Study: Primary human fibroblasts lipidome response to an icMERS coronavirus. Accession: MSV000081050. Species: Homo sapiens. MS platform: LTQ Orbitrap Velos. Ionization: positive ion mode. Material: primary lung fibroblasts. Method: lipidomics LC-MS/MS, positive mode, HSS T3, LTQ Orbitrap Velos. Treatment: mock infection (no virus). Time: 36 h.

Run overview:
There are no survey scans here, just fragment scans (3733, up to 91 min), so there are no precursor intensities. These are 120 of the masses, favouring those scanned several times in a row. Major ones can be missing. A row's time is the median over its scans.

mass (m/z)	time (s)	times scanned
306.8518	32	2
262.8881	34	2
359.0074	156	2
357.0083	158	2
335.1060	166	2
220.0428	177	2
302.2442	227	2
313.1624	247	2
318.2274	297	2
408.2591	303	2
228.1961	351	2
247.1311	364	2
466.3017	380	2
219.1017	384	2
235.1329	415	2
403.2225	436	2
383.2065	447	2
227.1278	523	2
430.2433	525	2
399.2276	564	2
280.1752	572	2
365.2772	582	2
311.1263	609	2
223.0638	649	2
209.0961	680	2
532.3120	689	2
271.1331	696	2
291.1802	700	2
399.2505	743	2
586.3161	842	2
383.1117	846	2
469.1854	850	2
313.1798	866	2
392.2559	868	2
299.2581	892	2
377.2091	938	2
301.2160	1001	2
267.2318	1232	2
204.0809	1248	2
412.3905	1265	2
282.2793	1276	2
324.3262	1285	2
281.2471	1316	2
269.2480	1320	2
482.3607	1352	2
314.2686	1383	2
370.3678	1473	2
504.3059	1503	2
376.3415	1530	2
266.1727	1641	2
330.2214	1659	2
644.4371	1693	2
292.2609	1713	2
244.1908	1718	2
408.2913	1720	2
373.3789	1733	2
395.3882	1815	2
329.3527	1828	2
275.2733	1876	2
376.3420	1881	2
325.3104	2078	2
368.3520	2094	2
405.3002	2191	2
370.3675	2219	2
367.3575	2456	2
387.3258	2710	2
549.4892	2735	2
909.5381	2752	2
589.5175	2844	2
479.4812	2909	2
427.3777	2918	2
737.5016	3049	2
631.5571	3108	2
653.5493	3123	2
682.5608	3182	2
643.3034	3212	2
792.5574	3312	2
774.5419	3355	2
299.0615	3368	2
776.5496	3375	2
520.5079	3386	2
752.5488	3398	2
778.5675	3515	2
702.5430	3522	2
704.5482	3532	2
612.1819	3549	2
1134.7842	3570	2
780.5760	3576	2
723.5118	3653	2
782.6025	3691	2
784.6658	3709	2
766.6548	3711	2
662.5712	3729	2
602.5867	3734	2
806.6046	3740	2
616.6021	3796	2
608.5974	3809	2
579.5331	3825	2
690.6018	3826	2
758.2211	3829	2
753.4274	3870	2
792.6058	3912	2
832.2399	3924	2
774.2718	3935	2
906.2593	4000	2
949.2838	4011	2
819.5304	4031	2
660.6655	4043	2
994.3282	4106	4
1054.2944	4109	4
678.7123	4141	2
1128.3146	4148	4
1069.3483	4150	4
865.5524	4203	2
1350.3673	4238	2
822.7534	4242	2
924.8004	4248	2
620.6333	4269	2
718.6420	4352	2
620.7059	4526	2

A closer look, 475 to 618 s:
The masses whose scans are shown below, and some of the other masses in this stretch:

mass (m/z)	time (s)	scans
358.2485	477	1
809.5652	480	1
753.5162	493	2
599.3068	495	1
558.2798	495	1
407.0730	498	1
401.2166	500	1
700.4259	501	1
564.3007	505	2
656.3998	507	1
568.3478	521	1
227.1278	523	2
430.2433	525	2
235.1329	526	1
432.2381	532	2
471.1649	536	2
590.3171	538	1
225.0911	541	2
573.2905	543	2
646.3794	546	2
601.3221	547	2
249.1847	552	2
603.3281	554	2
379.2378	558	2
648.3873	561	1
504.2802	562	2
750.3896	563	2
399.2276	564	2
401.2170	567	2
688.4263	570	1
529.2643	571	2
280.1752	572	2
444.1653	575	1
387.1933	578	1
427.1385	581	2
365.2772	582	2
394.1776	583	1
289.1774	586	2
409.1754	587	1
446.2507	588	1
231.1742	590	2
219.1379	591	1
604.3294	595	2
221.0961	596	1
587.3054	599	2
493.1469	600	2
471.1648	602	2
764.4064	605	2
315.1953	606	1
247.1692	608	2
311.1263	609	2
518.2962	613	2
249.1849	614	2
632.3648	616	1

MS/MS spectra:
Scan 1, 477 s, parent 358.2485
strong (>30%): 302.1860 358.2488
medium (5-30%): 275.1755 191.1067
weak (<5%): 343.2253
Ion C21H32N3O2+, likely [M+H]+ of C21H31N3O2; structure open.
Peak formulas, by exact mass:
- 191.1067 C12H15O2+
- 275.1755 C16H23N2O2+ (C5H9N lost)
- 302.1860 C17H24N3O2+ (C4H8 lost)
- 358.2488 C21H32N3O2+ precursor

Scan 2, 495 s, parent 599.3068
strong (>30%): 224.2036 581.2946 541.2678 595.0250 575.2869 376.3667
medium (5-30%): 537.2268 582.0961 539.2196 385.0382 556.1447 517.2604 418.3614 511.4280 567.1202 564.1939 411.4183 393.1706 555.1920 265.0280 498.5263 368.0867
Ion formula probably C31H43N4O8+. Another ion of the same compound would help confirm this. Much of the strong signal is not assigned to this ion.

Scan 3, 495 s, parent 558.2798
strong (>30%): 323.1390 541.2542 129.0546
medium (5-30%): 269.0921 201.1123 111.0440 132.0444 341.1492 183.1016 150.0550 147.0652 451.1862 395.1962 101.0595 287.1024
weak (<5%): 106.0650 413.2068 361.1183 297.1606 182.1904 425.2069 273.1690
Ion C29H40N3O8+, likely [M+NH4]+ of C29H36N2O8; structure open.
Peak formulas, by exact mass:
- 101.0595 C5H9O2+
- 106.0650 C7H8N+
- 111.0440 C6H7O2+
- 129.0546 C6H9O3+
- 132.0444 C8H6NO+
- 147.0652 C6H11O4+
- 150.0550 C8H8NO2+
- 183.1016 C10H15O3+
- 201.1123 C10H17O4+
- 269.0921 C15H13N2O3+
- 287.1024 C15H15N2O4+
- 323.1390 C19H19N2O3+
- 341.1492 C19H21N2O4+
- 395.1962 C23H27N2O4+
- 541.2542 C29H37N2O8+ (NH3 lost)

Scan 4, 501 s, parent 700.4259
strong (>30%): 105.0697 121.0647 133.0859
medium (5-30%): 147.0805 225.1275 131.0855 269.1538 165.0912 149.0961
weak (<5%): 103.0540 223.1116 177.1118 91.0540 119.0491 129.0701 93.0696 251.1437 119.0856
Ion C36H62NO12+, likely [M+NH4]+ of C36H58O12; structure open. This scan alone may not settle the call.
Peak formulas, by exact mass:
- 103.0540 C8H7+
- 105.0697 C8H9+
- 121.0647 C8H9O+
- 131.0855 C10H11+
- 133.0859 C6H13O3+
- 147.0805 C10H11O+
- 149.0961 C10H13O+
- 165.0912 C10H13O2+
- 223.1116 C16H15O+
- 225.1275 C16H17O+
- 269.1538 C18H21O2+

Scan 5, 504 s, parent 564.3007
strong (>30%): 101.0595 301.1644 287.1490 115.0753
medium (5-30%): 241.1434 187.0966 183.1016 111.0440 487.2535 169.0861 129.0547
Ion formula C26H46NO12+; adduct and structure open. Class: Carboxylic acids and derivatives.
Peak formulas, by exact mass:
- 101.0595 C5H9O2+
- 111.0440 C6H7O2+
- 115.0753 C6H11O2+
- 129.0547 C6H9O3+
- 169.0861 C9H13O3+
- 183.1016 C10H15O3+
- 187.0966 C9H15O4+
- 241.1434 C13H21O4+
- 287.1490 C14H23O6+
- 301.1644 C15H25O6+
- 487.2535 C24H39O10+ (C2H7NO2 lost)

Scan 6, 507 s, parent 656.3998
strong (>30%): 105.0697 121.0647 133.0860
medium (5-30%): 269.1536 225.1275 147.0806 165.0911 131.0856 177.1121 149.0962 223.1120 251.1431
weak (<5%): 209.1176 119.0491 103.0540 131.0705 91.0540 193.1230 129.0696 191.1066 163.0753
Ion C34H58NO11+, likely [M+NH4]+ of C34H54O11; structure open.
Peak formulas, by exact mass:
- 105.0697 C8H9+
- 121.0647 C8H9O+
- 131.0856 C10H11+
- 133.0860 C6H13O3+
- 147.0806 C10H11O+
- 149.0962 C10H13O+
- 165.0911 C10H13O2+
- 177.1121 C8H17O4+
- 209.1176 C12H17O3+
- 223.1120 C16H15O+
- 225.1275 C16H17O+
- 251.1431 C18H19O+
- 269.1536 C18H21O2+
Possible structures for C34H54O11 [M+NH4]+ (probability):
- CC(c1ccccc1)c1ccc(OCCOCCOCCOCCOCCOCCOCCOCCOCCOCCO)cc1 (in silico), p=0.08
- CC(c1ccccc1)c1ccccc1OCCOCCOCCOCCOCCOCCOCCOCCOCCOCCO (in silico), p=0.03
- something else, p=0.89

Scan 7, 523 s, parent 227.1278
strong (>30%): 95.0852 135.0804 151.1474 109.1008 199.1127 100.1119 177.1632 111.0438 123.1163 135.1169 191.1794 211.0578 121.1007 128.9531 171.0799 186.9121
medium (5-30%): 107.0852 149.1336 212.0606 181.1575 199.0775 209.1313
Ion formula C12H19O4+; adduct and structure open.

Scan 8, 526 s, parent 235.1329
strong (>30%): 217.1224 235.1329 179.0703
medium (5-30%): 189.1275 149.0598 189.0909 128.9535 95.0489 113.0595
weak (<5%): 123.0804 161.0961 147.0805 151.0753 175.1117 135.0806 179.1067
Ion C14H19O3+, likely [M+H]+ of C14H18O3; structure open.
Peak formulas, by exact mass:
- 95.0489 C6H7O+
- 113.0595 C6H9O2+
- 123.0804 C8H11O+
- 149.0598 C9H9O2+ (C5H10O lost)
- 161.0961 C11H13O+ (C3H6O2 lost)
- 179.0703 C10H11O3+ (C4H8 lost)
- 189.0909 C12H13O2+ (C2H6O lost)
- 189.1275 C13H17O+ (CH2O2 lost)
- 217.1224 C14H17O2+ (H2O lost)
- 235.1329 C14H19O3+ precursor
Possible structures for C14H18O3 [M+H]+ (probability):
- CCOc1ccc(C2(C(=O)O)CC2(C)C)cc1, p=0.06
- 3-(4-ethoxyphenyl)-4-methylpent-2-enoic acid, CCOc1ccc(C(=CC(=O)O)C(C)C)cc1, p=0.04
- something else, p=0.90

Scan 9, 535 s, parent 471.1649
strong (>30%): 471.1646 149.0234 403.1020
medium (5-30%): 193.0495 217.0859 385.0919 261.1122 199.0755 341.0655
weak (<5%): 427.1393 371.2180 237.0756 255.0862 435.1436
Ion formula probably C25H27O9+.
Peak formulas, by exact mass:
- 149.0234 C8H5O3+
- 193.0495 C10H9O4+
- 199.0755 C13H11O2+
- 217.0859 C13H13O3+
- 237.0756 C12H13O5+
- 261.1122 C15H17O4+
- 341.0655 C18H13O7+
- 385.0919 C20H17O8+ (C5H10O lost)
- 403.1020 C20H19O9+ (C5H8 lost)
- 427.1393 C23H23O8+ (C2H4O lost)
- 471.1646 C25H27O9+ precursor

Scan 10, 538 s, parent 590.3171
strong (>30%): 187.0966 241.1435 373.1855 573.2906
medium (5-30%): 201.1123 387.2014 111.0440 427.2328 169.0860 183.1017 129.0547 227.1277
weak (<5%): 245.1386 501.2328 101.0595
Ion C28H48NO12+, likely [M+NH4]+ of C28H44O12; structure open.
Peak formulas, by exact mass:
- 111.0440 C6H7O2+
- 129.0547 C6H9O3+
- 169.0860 C9H13O3+
- 183.1017 C10H15O3+
- 187.0966 C9H15O4+
- 201.1123 C10H17O4+
- 227.1277 C12H19O4+
- 241.1435 C13H21O4+
- 245.1386 C12H21O5+
- 373.1855 C18H29O8+
- 387.2014 C19H31O8+
- 427.2328 C22H35O8+
- 573.2906 C28H45O12+ (NH3 lost)

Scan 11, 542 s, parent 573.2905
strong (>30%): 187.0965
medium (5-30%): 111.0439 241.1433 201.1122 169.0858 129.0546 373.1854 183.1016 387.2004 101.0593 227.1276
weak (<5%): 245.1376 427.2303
Elutes with scan 10, and together they fit one molecule, C28H44O12, as [M+NH4]+ there and [M+H]+ here. That would make the ion C28H45O12+.
Peak formulas, by exact mass:
- 101.0593 C5H9O2+
- 111.0439 C6H7O2+
- 129.0546 C6H9O3+
- 169.0858 C9H13O3+
- 183.1016 C10H15O3+
- 187.0965 C9H15O4+
- 201.1122 C10H17O4+
- 227.1276 C12H19O4+
- 241.1433 C13H21O4+
- 373.1854 C18H29O8+
- 387.2004 C19H31O8+

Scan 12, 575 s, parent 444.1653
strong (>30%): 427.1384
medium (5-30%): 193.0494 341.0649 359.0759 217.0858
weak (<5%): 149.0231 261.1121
Ion C23H26NO8+, likely [M+NH4]+ of C23H22O8; structure open.
Peak formulas, by exact mass:
- 149.0231 C8H5O3+
- 193.0494 C10H9O4+
- 217.0858 C13H13O3+
- 341.0649 C18H13O7+
- 359.0759 C18H15O8+ (C5H11N lost)
- 427.1384 C23H23O8+ (NH3 lost)
Possible structures for C23H22O8 [M+NH4]+ (probability):
- O=C1OCCCCCOC(=O)c2ccc(cc2)C(=O)OCCOC(=O)c2ccc1cc2 (in silico), p=0.10
- CC1(C)COC(=O)c2ccc(cc2)C(=O)OCCOC(=O)c2ccc(cc2)C(=O)OC1 (in silico), p=0.07
- something else, p=0.83

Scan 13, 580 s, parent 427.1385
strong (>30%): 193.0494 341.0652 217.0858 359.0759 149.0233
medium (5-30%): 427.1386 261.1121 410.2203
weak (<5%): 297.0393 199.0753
Ion formula probably C23H23O8+.
Peak formulas, by exact mass:
- 149.0233 C8H5O3+
- 193.0494 C10H9O4+
- 217.0858 C13H13O3+
- 261.1121 C15H17O4+
- 341.0652 C18H13O7+ (C5H10O lost)
- 359.0759 C18H15O8+ (C5H8 lost)
- 427.1386 C23H23O8+ precursor

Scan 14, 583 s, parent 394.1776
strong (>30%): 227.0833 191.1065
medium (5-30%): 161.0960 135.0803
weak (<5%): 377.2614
Likely Bisphenol A (3-chloro-2-hydroxypropyl) glycidyl ether, CC(C)(c1ccc(OCC(O)CCl)cc1)c1ccc(OCC2CO2)cc1 (C21H25ClO4, [M+NH4]+).
Peak formulas, by exact mass:
- 135.0803 C9H11O+
- 161.0960 C11H13O+
- 191.1065 C12H15O2+
- 227.0833 C12H16ClO2+
Possible structures for C21H25ClO4 [M+NH4]+ (probability):
- Bisphenol A (3-chloro-2-hydroxypropyl) glycidyl ether, CC(C)(c1ccc(OCC(O)CCl)cc1)c1ccc(OCC2CO2)cc1, p=0.83
- CC(C)(c1ccc(OCC(Cl)CO)cc1)c1ccc(OCC2CO2)cc1, p=0.03
- something else, p=0.14

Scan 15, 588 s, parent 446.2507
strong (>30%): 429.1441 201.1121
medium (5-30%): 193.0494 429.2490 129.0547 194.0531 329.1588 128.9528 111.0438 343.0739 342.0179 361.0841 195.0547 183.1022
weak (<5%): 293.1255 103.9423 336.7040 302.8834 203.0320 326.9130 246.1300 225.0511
Low-mass fragments fit 129.0547 C6H9O3+, 111.0438 C6H7O2+.

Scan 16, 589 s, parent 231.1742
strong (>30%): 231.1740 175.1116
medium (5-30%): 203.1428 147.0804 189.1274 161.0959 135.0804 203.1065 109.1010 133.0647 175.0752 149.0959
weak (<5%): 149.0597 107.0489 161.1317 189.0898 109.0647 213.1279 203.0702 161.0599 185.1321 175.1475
Ion formula C16H23O+; adduct and structure open.
Peak formulas, by exact mass:
- 107.0489 C7H7O+
- 109.0647 C7H9O+
- 109.1010 C8H13+
- 133.0647 C9H9O+ (C7H14 lost)
- 135.0804 C9H11O+ (C7H12 lost)
- 147.0804 C10H11O+ (C6H12 lost)
- 149.0959 C10H13O+ (C6H10 lost)
- 161.0959 C11H13O+ (C5H10 lost)
- 161.1317 C12H17+ (C4H6O lost)
- 175.1116 C12H15O+ (C4H8 lost)
- 189.1274 C13H17O+ (C3H6 lost)
- 203.1428 C14H19O+ (C2H4 lost)
- 231.1740 C16H23O+ precursor

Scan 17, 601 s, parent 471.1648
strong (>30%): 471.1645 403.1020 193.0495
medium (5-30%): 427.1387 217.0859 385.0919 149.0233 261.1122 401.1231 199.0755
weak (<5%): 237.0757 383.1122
Ion formula probably C25H27O9+.
Peak formulas, by exact mass:
- 149.0233 C8H5O3+
- 193.0495 C10H9O4+
- 199.0755 C13H11O2+
- 217.0859 C13H13O3+
- 237.0757 C12H13O5+
- 261.1122 C15H17O4+
- 383.1122 C21H19O7+ (C4H8O2 lost)
- 385.0919 C20H17O8+ (C5H10O lost)
- 401.1231 C21H21O8+ (C4H6O lost)
- 403.1020 C20H19O9+ (C5H8 lost)
- 427.1387 C23H23O8+ (C2H4O lost)
- 471.1645 C25H27O9+ precursor

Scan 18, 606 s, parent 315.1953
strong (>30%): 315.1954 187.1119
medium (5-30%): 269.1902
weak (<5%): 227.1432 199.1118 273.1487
C20H26O3, seen as [M+H]+. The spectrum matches 1,4a-dimethyl-9-oxo-7-propan-2-yl-3,4,10,10a-tetrahydro-2H-phenanthrene-1-carboxylic acid, CC(C)c1ccc2c(c1)C(=O)CC1C(C)(C(=O)O)CCCC21C (MSI level 2). Compound class: Lipids and lipid-like molecules > Prenol lipids.
Peak formulas, by exact mass:
- 187.1119 C13H15O+
- 199.1118 C14H15O+
- 227.1432 C16H19O+ (C4H8O2 lost)
- 269.1902 C19H25O+ (CH2O2 lost)
- 273.1487 C17H21O3+ (C3H6 lost)
- 315.1954 C20H27O3+ precursor

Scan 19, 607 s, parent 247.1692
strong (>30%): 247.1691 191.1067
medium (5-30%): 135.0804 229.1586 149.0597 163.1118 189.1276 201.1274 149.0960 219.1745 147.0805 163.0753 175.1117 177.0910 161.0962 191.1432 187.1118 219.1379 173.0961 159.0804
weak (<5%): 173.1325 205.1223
Ion formula C16H23O2+; adduct and structure open.
Peak formulas, by exact mass:
- 135.0804 C9H11O+
- 147.0805 C10H11O+
- 149.0597 C9H9O2+ (C7H14 lost)
- 149.0960 C10H13O+ (C6H10O lost)
- 159.0804 C11H11O+ (C5H12O lost)
- 161.0962 C11H13O+ (C5H10O lost)
- 163.0753 C10H11O2+ (C6H12 lost)
- 163.1118 C11H15O+ (C5H8O lost)
- 173.0961 C12H13O+ (C4H10O lost)
- 173.1325 C13H17+ (C3H6O2 lost)
- 175.1117 C12H15O+ (C4H8O lost)
- 177.0910 C11H13O2+ (C5H10 lost)
- 187.1118 C13H15O+ (C3H8O lost)
- 189.1276 C13H17O+ (C3H6O lost)
- 191.1067 C12H15O2+ (C4H8 lost)
- 191.1432 C13H19O+ (C3H4O lost)
- 201.1274 C14H17O+ (C2H6O lost)
- 205.1223 C13H17O2+ (C3H6 lost)
- 219.1379 C14H19O2+ (C2H4 lost)
- 219.1745 C15H23O+ (CO lost)
- 229.1586 C16H21O+ (H2O lost)
- 247.1691 C16H23O2+ precursor

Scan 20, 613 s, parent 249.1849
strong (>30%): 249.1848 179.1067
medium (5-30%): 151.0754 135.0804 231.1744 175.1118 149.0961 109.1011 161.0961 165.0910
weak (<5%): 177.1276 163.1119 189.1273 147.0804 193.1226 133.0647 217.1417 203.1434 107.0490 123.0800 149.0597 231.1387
Ion C16H25O2+, likely [M+H]+ of C16H24O2; structure open.
Peak formulas, by exact mass:
- 107.0490 C7H7O+
- 109.1011 C8H13+
- 123.0800 C8H11O+
- 133.0647 C9H9O+
- 135.0804 C9H11O+
- 147.0804 C10H11O+
- 149.0597 C9H9O2+
- 149.0961 C10H13O+
- 151.0754 C9H11O2+ (C7H14 lost)
- 161.0961 C11H13O+ (C5H12O lost)
- 163.1119 C11H15O+ (C5H10O lost)
- 165.0910 C10H13O2+ (C6H12 lost)
- 175.1118 C12H15O+ (C4H10O lost)
- 177.1276 C12H17O+ (C4H8O lost)
- 179.1067 C11H15O2+ (C5H10 lost)
- 189.1273 C13H17O+ (C3H8O lost)
- 193.1226 C12H17O2+ (C4H8 lost)
- 203.1434 C14H19O+ (C2H6O lost)
- 231.1744 C16H23O+ (H2O lost)
- 249.1848 C16H25O2+ precursor

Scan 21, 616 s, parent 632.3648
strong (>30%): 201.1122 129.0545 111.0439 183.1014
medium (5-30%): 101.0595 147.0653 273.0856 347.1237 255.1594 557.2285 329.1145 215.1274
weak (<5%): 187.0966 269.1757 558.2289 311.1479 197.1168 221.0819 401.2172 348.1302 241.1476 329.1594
Low-mass fragments fit 147.0653 C6H11O4+, 129.0545 C6H9O3+, 111.0439 C6H7O2+, 101.0595 C5H9O2+.

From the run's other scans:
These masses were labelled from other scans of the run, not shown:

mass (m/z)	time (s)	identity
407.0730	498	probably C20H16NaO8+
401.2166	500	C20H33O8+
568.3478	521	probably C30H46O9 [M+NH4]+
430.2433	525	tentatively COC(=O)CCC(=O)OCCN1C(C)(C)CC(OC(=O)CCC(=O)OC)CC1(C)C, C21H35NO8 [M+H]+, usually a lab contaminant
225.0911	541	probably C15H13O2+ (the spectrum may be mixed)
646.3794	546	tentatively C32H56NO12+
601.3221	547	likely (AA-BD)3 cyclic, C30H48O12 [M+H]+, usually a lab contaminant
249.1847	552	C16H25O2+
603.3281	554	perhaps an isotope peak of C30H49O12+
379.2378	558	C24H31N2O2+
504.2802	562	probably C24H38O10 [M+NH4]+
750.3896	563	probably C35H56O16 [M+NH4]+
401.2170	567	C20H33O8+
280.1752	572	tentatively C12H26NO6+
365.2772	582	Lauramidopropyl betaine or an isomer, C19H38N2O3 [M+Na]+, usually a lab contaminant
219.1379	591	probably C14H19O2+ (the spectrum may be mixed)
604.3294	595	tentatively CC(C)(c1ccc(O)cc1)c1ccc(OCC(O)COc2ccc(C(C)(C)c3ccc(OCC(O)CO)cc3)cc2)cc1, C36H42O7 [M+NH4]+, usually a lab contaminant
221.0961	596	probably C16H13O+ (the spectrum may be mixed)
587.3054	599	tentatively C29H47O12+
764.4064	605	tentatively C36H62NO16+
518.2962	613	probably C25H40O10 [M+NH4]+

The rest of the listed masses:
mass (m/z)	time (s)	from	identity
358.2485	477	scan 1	probably C21H31N3O2 [M+H]+
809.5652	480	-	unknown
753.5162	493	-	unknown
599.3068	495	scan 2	tentatively C31H43N4O8+ (the spectrum may be mixed)
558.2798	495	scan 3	probably C29H36N2O8 [M+NH4]+
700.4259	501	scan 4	probably C36H58O12 [M+NH4]+
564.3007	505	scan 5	C26H46NO12+
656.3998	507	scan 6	probably C34H54O11 [M+NH4]+
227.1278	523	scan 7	probably C12H19O4+
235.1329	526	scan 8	probably C14H18O3 [M+H]+
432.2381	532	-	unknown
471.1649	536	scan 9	tentatively C25H27O9+
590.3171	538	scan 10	probably C28H44O12 [M+NH4]+
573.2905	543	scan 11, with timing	probably [M+H]+ of the molecule that gives 590.3171 (C28H44O12)
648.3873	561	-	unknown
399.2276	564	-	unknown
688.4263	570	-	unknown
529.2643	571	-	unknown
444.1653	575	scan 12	probably C23H22O8 [M+NH4]+
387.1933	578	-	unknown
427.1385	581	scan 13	tentatively C23H23O8+
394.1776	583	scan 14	likely Bisphenol A (3-chloro-2-hydroxypropyl) glycidyl ether, C21H25ClO4 [M+NH4]+, usually a lab contaminant
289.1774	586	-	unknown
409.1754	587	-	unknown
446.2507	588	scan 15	unknown
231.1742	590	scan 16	C16H23O+
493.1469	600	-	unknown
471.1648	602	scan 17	tentatively C25H27O9+
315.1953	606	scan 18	putatively 1,4a-dimethyl-9-oxo-7-propan-2-yl-3,4,10,10a-tetrahydro-2H-phenanthrene-1-carboxylic acid, C20H26O3 [M+H]+
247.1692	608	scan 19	C16H23O2+
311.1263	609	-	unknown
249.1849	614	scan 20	probably C16H24O2 [M+H]+
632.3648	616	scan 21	unknown

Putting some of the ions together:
- At 538 s, 2 masses probably come from one molecule, C28H44O12: 590.3171 [M+NH4]+ and 573.2905 [M+H]+.